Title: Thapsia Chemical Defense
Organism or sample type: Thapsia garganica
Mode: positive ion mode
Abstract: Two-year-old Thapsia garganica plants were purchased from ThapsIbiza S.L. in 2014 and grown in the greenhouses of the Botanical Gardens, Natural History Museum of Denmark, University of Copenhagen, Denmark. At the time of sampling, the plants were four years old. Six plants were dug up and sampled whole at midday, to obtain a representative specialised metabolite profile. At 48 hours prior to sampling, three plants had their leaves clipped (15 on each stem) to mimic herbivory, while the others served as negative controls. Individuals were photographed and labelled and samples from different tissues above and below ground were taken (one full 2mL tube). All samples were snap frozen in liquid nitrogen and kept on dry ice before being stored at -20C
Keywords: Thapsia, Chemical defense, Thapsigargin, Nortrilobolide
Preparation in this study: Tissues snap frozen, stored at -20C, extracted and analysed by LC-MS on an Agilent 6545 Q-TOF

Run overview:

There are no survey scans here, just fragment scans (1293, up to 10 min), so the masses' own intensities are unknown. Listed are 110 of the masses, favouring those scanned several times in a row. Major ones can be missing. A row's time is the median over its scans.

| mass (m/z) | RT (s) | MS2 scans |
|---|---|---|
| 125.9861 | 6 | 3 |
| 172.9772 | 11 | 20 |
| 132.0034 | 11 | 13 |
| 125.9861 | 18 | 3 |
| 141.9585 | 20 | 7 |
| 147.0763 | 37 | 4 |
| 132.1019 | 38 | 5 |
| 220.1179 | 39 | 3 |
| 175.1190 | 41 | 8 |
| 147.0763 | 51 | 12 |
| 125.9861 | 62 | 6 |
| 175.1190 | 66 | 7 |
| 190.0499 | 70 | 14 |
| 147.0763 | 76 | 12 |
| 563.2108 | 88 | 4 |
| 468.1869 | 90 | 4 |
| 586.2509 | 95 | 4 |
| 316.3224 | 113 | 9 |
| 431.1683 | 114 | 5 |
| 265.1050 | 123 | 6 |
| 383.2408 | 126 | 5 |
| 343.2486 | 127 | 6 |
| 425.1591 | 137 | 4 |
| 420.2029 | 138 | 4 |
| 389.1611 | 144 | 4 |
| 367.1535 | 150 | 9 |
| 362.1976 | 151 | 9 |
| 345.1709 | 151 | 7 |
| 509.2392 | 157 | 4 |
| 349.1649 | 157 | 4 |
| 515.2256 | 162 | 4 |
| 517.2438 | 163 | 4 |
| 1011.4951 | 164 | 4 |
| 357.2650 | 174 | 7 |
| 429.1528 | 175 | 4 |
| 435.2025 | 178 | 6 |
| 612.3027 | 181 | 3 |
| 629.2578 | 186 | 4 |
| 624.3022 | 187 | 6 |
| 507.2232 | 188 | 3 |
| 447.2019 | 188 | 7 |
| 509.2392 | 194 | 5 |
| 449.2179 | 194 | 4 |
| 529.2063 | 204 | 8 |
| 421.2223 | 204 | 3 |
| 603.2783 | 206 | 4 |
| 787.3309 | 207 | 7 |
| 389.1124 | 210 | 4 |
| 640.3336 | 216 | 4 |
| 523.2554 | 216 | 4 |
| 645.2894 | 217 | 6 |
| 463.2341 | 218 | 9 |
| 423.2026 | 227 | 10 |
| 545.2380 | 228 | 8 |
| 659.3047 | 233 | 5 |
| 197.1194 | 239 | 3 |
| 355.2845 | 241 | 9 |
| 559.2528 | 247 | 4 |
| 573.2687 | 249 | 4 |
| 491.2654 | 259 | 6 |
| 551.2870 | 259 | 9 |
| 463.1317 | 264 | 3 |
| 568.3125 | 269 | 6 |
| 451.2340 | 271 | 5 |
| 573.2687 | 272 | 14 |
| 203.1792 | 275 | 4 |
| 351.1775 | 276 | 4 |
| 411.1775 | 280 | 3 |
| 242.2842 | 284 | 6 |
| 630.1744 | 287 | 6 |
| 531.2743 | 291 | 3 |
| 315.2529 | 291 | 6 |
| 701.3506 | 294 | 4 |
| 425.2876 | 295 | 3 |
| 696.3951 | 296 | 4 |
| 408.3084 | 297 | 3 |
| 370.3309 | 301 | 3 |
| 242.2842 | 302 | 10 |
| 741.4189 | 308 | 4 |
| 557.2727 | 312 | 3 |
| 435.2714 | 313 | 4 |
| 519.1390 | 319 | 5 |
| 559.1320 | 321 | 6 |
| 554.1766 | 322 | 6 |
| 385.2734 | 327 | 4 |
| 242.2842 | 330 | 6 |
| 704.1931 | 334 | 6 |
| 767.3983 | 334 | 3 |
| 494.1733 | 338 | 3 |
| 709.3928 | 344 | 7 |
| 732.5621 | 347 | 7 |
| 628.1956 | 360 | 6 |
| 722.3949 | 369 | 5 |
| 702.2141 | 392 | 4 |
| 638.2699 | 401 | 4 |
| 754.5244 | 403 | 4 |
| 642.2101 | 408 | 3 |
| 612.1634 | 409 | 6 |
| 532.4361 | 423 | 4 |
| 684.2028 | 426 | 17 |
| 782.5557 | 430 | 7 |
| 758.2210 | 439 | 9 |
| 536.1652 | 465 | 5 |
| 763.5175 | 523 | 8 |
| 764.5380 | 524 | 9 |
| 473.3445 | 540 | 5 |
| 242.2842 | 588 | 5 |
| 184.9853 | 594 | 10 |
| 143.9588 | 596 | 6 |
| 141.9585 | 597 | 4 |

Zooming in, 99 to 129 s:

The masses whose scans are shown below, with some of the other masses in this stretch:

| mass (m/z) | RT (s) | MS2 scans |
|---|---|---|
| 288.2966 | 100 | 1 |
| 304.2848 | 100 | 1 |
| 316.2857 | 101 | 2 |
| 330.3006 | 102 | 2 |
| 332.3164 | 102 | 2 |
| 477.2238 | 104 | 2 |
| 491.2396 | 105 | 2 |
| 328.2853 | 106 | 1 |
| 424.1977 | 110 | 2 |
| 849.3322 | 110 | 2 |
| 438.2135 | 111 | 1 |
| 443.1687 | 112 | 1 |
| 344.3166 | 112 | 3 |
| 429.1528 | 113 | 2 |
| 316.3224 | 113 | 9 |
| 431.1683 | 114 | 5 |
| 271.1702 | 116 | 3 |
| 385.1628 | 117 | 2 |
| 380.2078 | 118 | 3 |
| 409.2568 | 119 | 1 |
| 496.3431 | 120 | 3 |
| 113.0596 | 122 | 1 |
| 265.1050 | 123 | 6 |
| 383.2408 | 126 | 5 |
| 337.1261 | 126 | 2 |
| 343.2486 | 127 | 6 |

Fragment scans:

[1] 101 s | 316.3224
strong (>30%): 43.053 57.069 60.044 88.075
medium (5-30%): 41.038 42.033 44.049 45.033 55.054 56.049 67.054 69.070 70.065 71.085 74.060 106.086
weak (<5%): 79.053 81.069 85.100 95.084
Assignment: C19H42NO2+; most likely C19H41NO2 as [M+H]+. No structure assigned. Confidence 0.91. Class: Organonitrogen compounds.
Annotated peaks:
  106.086 = C4H12NO2+
  88.075 = C4H10NO+
  81.069 = C6H9+
  74.060 = C3H8NO+
  71.085 = C5H11+
  70.065 = C4H8N+
  69.070 = C5H9+
  67.054 = C5H7+
  60.044 = C2H6NO+
  57.069 = C4H9+
  56.049 = C3H6N+
  55.054 = C4H7+
  45.033 = C2H5O+
  44.049 = C2H6N+
  43.053 = C3H7+
  42.033 = C2H4N+
  41.038 = C3H5+
Structure candidates for C19H41NO2 [M+H]+, most likely first:
  44% 2-[2-hydroxyethyl(pentadecyl)amino]ethanol, CCCCCCCCCCCCCCCN(CCO)CCO
  4% 2-[2-hydroxyethyl(13-methyltetradecyl)amino]ethanol, CC(C)CCCCCCCCCCCCN(CCO)CCO
  52% none of these

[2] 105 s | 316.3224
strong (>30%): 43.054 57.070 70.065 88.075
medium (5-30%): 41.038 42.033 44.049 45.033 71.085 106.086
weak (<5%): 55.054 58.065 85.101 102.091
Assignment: C19H42NO2+; most likely C19H41NO2 as [M+H]+. No structure assigned. Confidence 0.94.
Annotated peaks:
  106.086 = C4H12NO2+
  102.091 = C5H12NO+
  88.075 = C4H10NO+
  71.085 = C5H11+
  70.065 = C4H8N+
  57.070 = C4H9+
  45.033 = C2H5O+
  44.049 = C2H6N+
  43.054 = C3H7+
  42.033 = C2H4N+
  41.038 = C3H5+
Structure candidates for C19H41NO2 [M+H]+, most likely first:
  44% 2-[2-hydroxyethyl(pentadecyl)amino]ethanol, CCCCCCCCCCCCCCCN(CCO)CCO
  4% 2-[2-hydroxyethyl(13-methyltetradecyl)amino]ethanol, CC(C)CCCCCCCCCCCCN(CCO)CCO
  52% none of these

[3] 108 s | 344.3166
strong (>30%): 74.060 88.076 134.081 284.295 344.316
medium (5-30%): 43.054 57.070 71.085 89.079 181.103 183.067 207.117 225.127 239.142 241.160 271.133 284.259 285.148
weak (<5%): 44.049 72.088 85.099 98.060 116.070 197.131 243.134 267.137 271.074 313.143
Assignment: Tentative composition C20H42NO3+. Confidence 0.87.
Annotated peaks:
  344.316 = C20H42NO3+ (precursor)
  284.295 = C18H38NO+ loss of C2H4O2
  284.259 = C17H34NO2+ loss of C3H8O
  134.081 = C5H12NO3+
  116.070 = C5H10NO2+
  98.060 = C5H8NO+
  88.076 = C4H10NO+
  74.060 = C3H8NO+
  71.085 = C5H11+
  57.070 = C4H9+
  44.049 = C2H6N+
  43.054 = C3H7+
Structure candidates for C20H41NO3 [M+H]+, most likely first:
  6% N-(2,2-diethoxyethyl)tetradecanamide, CCCCCCCCCCCCCC(=O)NCC(OCC)OCC
  4% methyl (2S)-2-(hexadecylamino)-3-hydroxypropanoate, CCCCCCCCCCCCCCCCNC(CO)C(=O)OC
  90% none of these

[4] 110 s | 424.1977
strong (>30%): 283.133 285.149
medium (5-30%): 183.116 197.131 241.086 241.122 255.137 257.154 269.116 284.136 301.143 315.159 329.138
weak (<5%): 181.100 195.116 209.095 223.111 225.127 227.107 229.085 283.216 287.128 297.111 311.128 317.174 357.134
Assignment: Reads as metal adduct ion. Confidence 0.78.

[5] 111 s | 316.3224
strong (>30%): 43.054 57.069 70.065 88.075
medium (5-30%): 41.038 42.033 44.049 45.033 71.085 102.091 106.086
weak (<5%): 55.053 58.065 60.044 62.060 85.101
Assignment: C19H42NO2+; most likely C19H41NO2 as [M+H]+. No structure assigned. Confidence 0.94. Class: Organonitrogen compounds.
Annotated peaks:
  106.086 = C4H12NO2+
  102.091 = C5H12NO+
  88.075 = C4H10NO+
  71.085 = C5H11+
  70.065 = C4H8N+
  57.069 = C4H9+
  45.033 = C2H5O+
  44.049 = C2H6N+
  43.054 = C3H7+
  42.033 = C2H4N+
  41.038 = C3H5+
Structure candidates for C19H41NO2 [M+H]+, most likely first:
  44% 2-[2-hydroxyethyl(pentadecyl)amino]ethanol, CCCCCCCCCCCCCCCN(CCO)CCO
  4% 2-[2-hydroxyethyl(13-methyltetradecyl)amino]ethanol, CC(C)CCCCCCCCCCCCN(CCO)CCO
  52% none of these

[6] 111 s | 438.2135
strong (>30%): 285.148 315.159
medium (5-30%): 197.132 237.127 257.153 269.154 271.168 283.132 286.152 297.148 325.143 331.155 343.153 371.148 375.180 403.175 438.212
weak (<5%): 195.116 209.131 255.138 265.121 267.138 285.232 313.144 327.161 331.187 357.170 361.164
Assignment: C22H32NO8+; most likely C22H28O8 as [M+NH4]+. No structure assigned. Confidence 0.99.
Annotated peaks:
  438.212 = C22H32NO8+ (precursor)
  403.175 = C22H27O7+ loss of H2O + NH3
  375.180 = C21H27O6+ loss of CH5NO2
  371.148 = C21H23O6+
  357.170 = C21H25O5+
  343.153 = C20H23O5+
  331.155 = C19H23O5+
  325.143 = C20H21O4+
  315.159 = C19H23O4+
  297.148 = C19H21O3+
  285.148 = C18H21O3+
  271.168 = C18H23O2+
  269.154 = C18H21O2+
  257.153 = C17H21O2+
  255.138 = C17H19O2+
  237.127 = C17H17O+
  197.132 = C15H17+
  195.116 = C15H15+

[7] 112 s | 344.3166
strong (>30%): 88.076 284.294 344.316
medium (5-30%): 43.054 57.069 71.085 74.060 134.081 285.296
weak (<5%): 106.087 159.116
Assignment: C20H42NO3+; most likely C20H41NO3 as [M+H]+. No structure assigned. Confidence 0.92.
Annotated peaks:
  344.316 = C20H42NO3+ (precursor)
  284.294 = C18H38NO+ loss of C2H4O2
  134.081 = C5H12NO3+
  106.087 = C4H12NO2+
  88.076 = C4H10NO+
  74.060 = C3H8NO+
  71.085 = C5H11+
  57.069 = C4H9+
  43.054 = C3H7+

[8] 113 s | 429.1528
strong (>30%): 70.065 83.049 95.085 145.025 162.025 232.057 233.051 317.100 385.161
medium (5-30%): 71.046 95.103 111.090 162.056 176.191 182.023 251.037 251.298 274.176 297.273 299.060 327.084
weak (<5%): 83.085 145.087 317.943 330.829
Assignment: Mass differences fit CO2 to 385.161. By mass alone: 95.085 C7H11+, 83.049 C5H7O+, 70.065 C4H8N+. Often a marker: 70.065 (proline immonium); isomers are possible. No confident formula. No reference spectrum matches.

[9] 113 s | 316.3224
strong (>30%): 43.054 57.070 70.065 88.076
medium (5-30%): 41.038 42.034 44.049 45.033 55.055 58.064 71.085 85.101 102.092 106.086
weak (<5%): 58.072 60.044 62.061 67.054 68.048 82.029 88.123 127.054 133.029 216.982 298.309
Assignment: C19H42NO2+; most likely C19H41NO2 as [M+H]+. No structure assigned. Confidence 0.94. Class: Organonitrogen compounds.
Annotated peaks:
  106.086 = C4H12NO2+
  102.092 = C5H12NO+
  88.076 = C4H10NO+
  85.101 = C6H13+
  71.085 = C5H11+
  70.065 = C4H8N+
  58.064 = C3H8N+
  57.070 = C4H9+
  55.055 = C4H7+
  45.033 = C2H5O+
  44.049 = C2H6N+
  43.054 = C3H7+
  42.034 = C2H4N+
  41.038 = C3H5+
Structure candidates for C19H41NO2 [M+H]+, most likely first:
  44% 2-[2-hydroxyethyl(pentadecyl)amino]ethanol, CCCCCCCCCCCCCCCN(CCO)CCO
  4% 2-[2-hydroxyethyl(13-methyltetradecyl)amino]ethanol, CC(C)CCCCCCCCCCCCN(CCO)CCO
  52% none of these

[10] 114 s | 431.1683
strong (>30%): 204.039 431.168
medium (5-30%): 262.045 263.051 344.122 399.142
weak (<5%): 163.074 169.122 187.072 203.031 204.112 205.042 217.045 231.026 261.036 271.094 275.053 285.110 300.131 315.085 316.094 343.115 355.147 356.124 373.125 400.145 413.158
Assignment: C21H28NaO8+; most likely C21H28O8 as [M+Na]+. No structure assigned. Confidence 0.81.
Annotated peaks:
  431.168 = C21H28NaO8+ (precursor)
  399.142 = C20H24NaO7+ loss of CH4O
  373.125 = C18H22NaO7+ loss of C3H6O
  344.122 = C17H21NaO6+•
  343.115 = C17H20NaO6+ loss of C4H8O2
  271.094 = C14H16NaO4+
  262.045 = C11H11NaO6+•
  204.039 = C9H9NaO4+•
  203.031 = C9H8NaO4+
  163.074 = C8H12NaO2+

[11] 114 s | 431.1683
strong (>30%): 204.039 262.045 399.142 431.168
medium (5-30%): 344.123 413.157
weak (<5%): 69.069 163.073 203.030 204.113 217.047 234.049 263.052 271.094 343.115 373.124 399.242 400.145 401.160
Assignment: C21H28NaO8+; most likely C21H28O8 as [M+Na]+. No structure assigned. Confidence 0.82.
Annotated peaks:
  431.168 = C21H28NaO8+ (precursor)
  413.157 = C21H26NaO7+ loss of H2O
  399.142 = C20H24NaO7+ loss of CH4O
  343.115 = C17H20NaO6+ loss of C4H8O2
  263.052 = C11H12NaO6+
  262.045 = C11H11NaO6+•
  204.039 = C9H9NaO4+•
  163.073 = C8H12NaO2+

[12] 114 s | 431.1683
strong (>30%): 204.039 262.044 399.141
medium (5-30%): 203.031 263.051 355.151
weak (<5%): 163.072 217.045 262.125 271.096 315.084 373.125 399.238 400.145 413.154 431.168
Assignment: C21H28NaO8+; most likely C21H28O8 as [M+Na]+. No structure assigned. Confidence 0.82.
Annotated peaks:
  431.168 = C21H28NaO8+ (precursor)
  399.141 = C20H24NaO7+ loss of CH4O
  355.151 = C19H24NaO5+ loss of C2H4O3
  271.096 = C16H15O4+
  263.051 = C11H12NaO6+
  262.044 = C11H11NaO6+•
  204.039 = C9H9NaO4+•
  203.031 = C9H8NaO4+

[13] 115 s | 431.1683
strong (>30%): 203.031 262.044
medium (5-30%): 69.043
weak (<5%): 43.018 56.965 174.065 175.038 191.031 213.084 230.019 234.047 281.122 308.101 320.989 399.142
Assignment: C21H28NaO8+; most likely C21H28O8 as [M+Na]+. No structure assigned. A better scan would help confirm this. Confidence 0.77.
Annotated peaks:
  262.044 = C11H11NaO6+•
  203.031 = C9H8NaO4+
  43.018 = C2H3O+

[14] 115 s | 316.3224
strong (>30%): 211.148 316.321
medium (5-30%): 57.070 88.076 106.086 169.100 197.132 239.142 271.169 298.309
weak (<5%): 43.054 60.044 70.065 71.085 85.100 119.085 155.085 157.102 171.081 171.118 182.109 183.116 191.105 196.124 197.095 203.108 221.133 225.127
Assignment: C19H42NO2+; most likely C19H41NO2 as [M+H]+. No structure assigned.

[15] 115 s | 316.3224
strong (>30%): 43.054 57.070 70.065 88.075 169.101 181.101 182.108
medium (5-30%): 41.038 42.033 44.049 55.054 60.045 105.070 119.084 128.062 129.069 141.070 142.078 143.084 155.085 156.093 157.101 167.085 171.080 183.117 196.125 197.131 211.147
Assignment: Tentative composition C19H42NO2+. A better scan would help confirm this.

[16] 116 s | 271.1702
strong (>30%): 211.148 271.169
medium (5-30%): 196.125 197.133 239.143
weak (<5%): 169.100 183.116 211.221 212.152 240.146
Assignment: Tentative composition C18H23O2+. Confidence 0.66.
Annotated peaks:
  271.169 = C18H23O2+ (precursor)
  239.143 = C17H19O+ loss of CH4O
  211.148 = C16H19+ loss of C2H4O2

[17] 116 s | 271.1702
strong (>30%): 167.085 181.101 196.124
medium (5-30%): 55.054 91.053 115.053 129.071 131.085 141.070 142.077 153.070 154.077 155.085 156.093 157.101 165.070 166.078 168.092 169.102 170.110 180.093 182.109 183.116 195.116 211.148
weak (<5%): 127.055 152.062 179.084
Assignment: Tentative composition C18H23O2+. Confidence 0.81.
Annotated peaks:
  211.148 = C16H19+ loss of C2H4O2
  196.124 = C15H16+•
  195.116 = C15H15+ loss of C3H8O2
  183.116 = C14H15+ loss of C4H8O2
  182.109 = C14H14+•
  181.101 = C14H13+ loss of C4H10O2
  169.102 = C13H13+
  168.092 = C13H12+•
  167.085 = C13H11+
  166.078 = C13H10+•
  157.101 = C12H13+
  156.093 = C12H12+•
  155.085 = C12H11+
  154.077 = C12H10+•
  153.070 = C12H9+
  141.070 = C11H9+
  131.085 = C10H11+
  127.055 = C10H7+
  115.053 = C9H7+
  91.053 = C7H7+
  55.054 = C4H7+

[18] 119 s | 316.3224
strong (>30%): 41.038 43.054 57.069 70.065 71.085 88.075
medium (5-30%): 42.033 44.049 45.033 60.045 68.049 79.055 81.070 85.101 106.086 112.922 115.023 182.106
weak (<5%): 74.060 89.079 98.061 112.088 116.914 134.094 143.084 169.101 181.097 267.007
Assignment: C19H42NO2+; most likely C19H41NO2 as [M+H]+. No structure assigned. Confidence 0.93. Class: Organonitrogen compounds.
Annotated peaks:
  106.086 = C4H12NO2+
  88.075 = C4H10NO+
  85.101 = C6H13+
  81.070 = C6H9+
  79.055 = C6H7+
  71.085 = C5H11+
  70.065 = C4H8N+
  68.049 = C4H6N+
  60.045 = C2H6NO+
  57.069 = C4H9+
  45.033 = C2H5O+
  44.049 = C2H6N+
  43.054 = C3H7+
  42.033 = C2H4N+
  41.038 = C3H5+
Structure candidates for C19H41NO2 [M+H]+, most likely first:
  44% 2-[2-hydroxyethyl(pentadecyl)amino]ethanol, CCCCCCCCCCCCCCCN(CCO)CCO
  4% 2-[2-hydroxyethyl(13-methyltetradecyl)amino]ethanol, CC(C)CCCCCCCCCCCCN(CCO)CCO
  52% none of these

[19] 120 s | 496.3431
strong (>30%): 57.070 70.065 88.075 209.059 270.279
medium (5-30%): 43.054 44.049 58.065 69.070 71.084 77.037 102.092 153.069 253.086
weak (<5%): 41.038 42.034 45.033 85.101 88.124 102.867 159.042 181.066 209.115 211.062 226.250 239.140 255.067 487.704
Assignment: Tentative composition C31H46NO4+. Confidence 0.83.
Annotated peaks:
  270.279 = C17H36NO+
  253.086 = C16H13O3+
  209.059 = C14H9O2+
  153.069 = C12H9+
  102.092 = C5H12NO+
  88.075 = C4H10NO+
  85.101 = C6H13+
  70.065 = C4H8N+
  69.070 = C5H9+
  58.065 = C3H8N+
  57.070 = C4H9+
  44.049 = C2H6N+
  43.054 = C3H7+

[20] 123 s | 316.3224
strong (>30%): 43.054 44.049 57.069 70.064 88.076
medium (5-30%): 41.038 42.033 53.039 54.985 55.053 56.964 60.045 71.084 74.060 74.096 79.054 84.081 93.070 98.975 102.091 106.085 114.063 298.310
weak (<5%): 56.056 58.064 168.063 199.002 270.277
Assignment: C19H42NO2+; most likely C19H41NO2 as [M+H]+. No structure assigned. Confidence 0.91. Class: Organonitrogen compounds.
Annotated peaks:
  298.310 = C19H40NO+ loss of H2O
  106.085 = C4H12NO2+
  102.091 = C5H12NO+
  93.070 = C7H9+
  88.076 = C4H10NO+
  84.081 = C5H10N+
  79.054 = C6H7+
  74.096 = C4H12N+
  74.060 = C3H8NO+
  70.064 = C4H8N+
  60.045 = C2H6NO+
  57.069 = C4H9+
  55.053 = C4H7+
  53.039 = C4H5+
  44.049 = C2H6N+
  43.054 = C3H7+
  42.033 = C2H4N+
  41.038 = C3H5+
Structure candidates for C19H41NO2 [M+H]+, most likely first:
  44% 2-[2-hydroxyethyl(pentadecyl)amino]ethanol, CCCCCCCCCCCCCCCN(CCO)CCO
  4% 2-[2-hydroxyethyl(13-methyltetradecyl)amino]ethanol, CC(C)CCCCCCCCCCCCN(CCO)CCO
  52% none of these

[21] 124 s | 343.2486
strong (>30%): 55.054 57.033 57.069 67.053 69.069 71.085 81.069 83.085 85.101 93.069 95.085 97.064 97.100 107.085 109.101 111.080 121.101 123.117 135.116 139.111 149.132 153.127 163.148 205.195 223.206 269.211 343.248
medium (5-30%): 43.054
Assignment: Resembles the [M+H-H2O]+ spectrum of MG 16:1 (m/z 311.2581); the precursor differs by +O2. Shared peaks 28, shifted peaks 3. Ion formula C19H35O5+. Suggests two more oxygens. The link is tentative.
Annotated peaks:
  343.248 = C19H35O5+ (precursor)
  269.211 = C16H29O3+ loss of C3H6O2
  163.148 = C12H19+
  153.127 = C10H17O+
  149.132 = C11H17+
  139.111 = C9H15O+
  135.116 = C10H15+
  123.117 = C9H15+
  121.101 = C9H13+
  111.080 = C7H11O+
  109.101 = C8H13+
  107.085 = C8H11+
  97.100 = C7H13+
  97.064 = C6H9O+
  95.085 = C7H11+
  93.069 = C7H9+
  85.101 = C6H13+
  83.085 = C6H11+
  81.069 = C6H9+
  71.085 = C5H11+
  69.069 = C5H9+
  67.053 = C5H7+
  57.069 = C4H9+
  57.033 = C3H5O+
  55.054 = C4H7+

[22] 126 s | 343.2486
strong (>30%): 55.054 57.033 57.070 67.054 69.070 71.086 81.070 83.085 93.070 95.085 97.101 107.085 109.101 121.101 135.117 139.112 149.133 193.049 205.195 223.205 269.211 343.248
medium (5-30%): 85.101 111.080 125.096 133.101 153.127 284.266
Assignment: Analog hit: MG 16:1 | [M+H-H2O]+ | delta +31.9898 | +O2. (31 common, 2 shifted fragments) That gives C19H35O5+. Suggests two more oxygens. Treat the relationship as a lead only.
Annotated peaks:
  343.248 = C19H35O5+ (precursor)
  269.211 = C16H29O3+ loss of C3H6O2
  153.127 = C10H17O+
  149.133 = C11H17+
  139.112 = C9H15O+
  135.117 = C10H15+
  125.096 = C8H13O+
  121.101 = C9H13+
  111.080 = C7H11O+
  109.101 = C8H13+
  107.085 = C8H11+
  97.101 = C7H13+
  95.085 = C7H11+
  93.070 = C7H9+
  85.101 = C6H13+
  83.085 = C6H11+
  81.070 = C6H9+
  71.086 = C5H11+
  69.070 = C5H9+
  67.054 = C5H7+
  57.070 = C4H9+
  57.033 = C3H5O+
  55.054 = C4H7+

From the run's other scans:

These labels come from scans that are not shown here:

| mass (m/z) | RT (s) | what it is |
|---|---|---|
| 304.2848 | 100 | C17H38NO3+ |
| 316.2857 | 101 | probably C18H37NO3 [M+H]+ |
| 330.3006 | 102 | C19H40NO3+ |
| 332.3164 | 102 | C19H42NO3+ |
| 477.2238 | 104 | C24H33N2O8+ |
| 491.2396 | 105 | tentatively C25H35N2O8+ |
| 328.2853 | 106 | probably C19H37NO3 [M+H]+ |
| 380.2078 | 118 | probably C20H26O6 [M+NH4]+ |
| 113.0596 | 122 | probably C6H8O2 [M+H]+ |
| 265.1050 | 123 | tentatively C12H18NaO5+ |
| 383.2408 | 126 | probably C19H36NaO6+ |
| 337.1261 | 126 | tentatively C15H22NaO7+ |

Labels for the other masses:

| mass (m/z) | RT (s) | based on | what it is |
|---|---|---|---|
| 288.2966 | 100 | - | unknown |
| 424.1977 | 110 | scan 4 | probably a metal adduct ion |
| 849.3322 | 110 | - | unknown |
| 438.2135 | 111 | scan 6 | probably C22H28O8 [M+NH4]+ |
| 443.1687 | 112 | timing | probably [M+Na]+ of the molecule that gives 438.2135 (C22H28O8) |
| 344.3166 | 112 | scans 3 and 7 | probably C20H41NO3 [M+H]+ |
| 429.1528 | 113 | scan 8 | unknown |
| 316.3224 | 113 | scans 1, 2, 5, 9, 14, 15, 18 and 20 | probably C19H41NO2 [M+H]+ |
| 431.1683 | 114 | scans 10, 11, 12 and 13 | probably C21H28O8 [M+Na]+ |
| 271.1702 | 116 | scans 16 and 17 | tentatively C18H23O2+ |
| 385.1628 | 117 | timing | probably [M+Na]+ of the molecule that gives 380.2078 (C20H26O6) |
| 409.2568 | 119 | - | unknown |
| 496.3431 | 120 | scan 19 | tentatively C31H46NO4+ |
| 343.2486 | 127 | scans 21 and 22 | C19H35O5+ |

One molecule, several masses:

- At 111 s, 2 masses probably come from one molecule, C22H28O8: 438.2135 [M+NH4]+ and 443.1687 [M+Na]+.
- At 118 s, 2 masses probably come from one molecule, C20H26O6: 380.2078 [M+NH4]+ and 385.1628 [M+Na]+.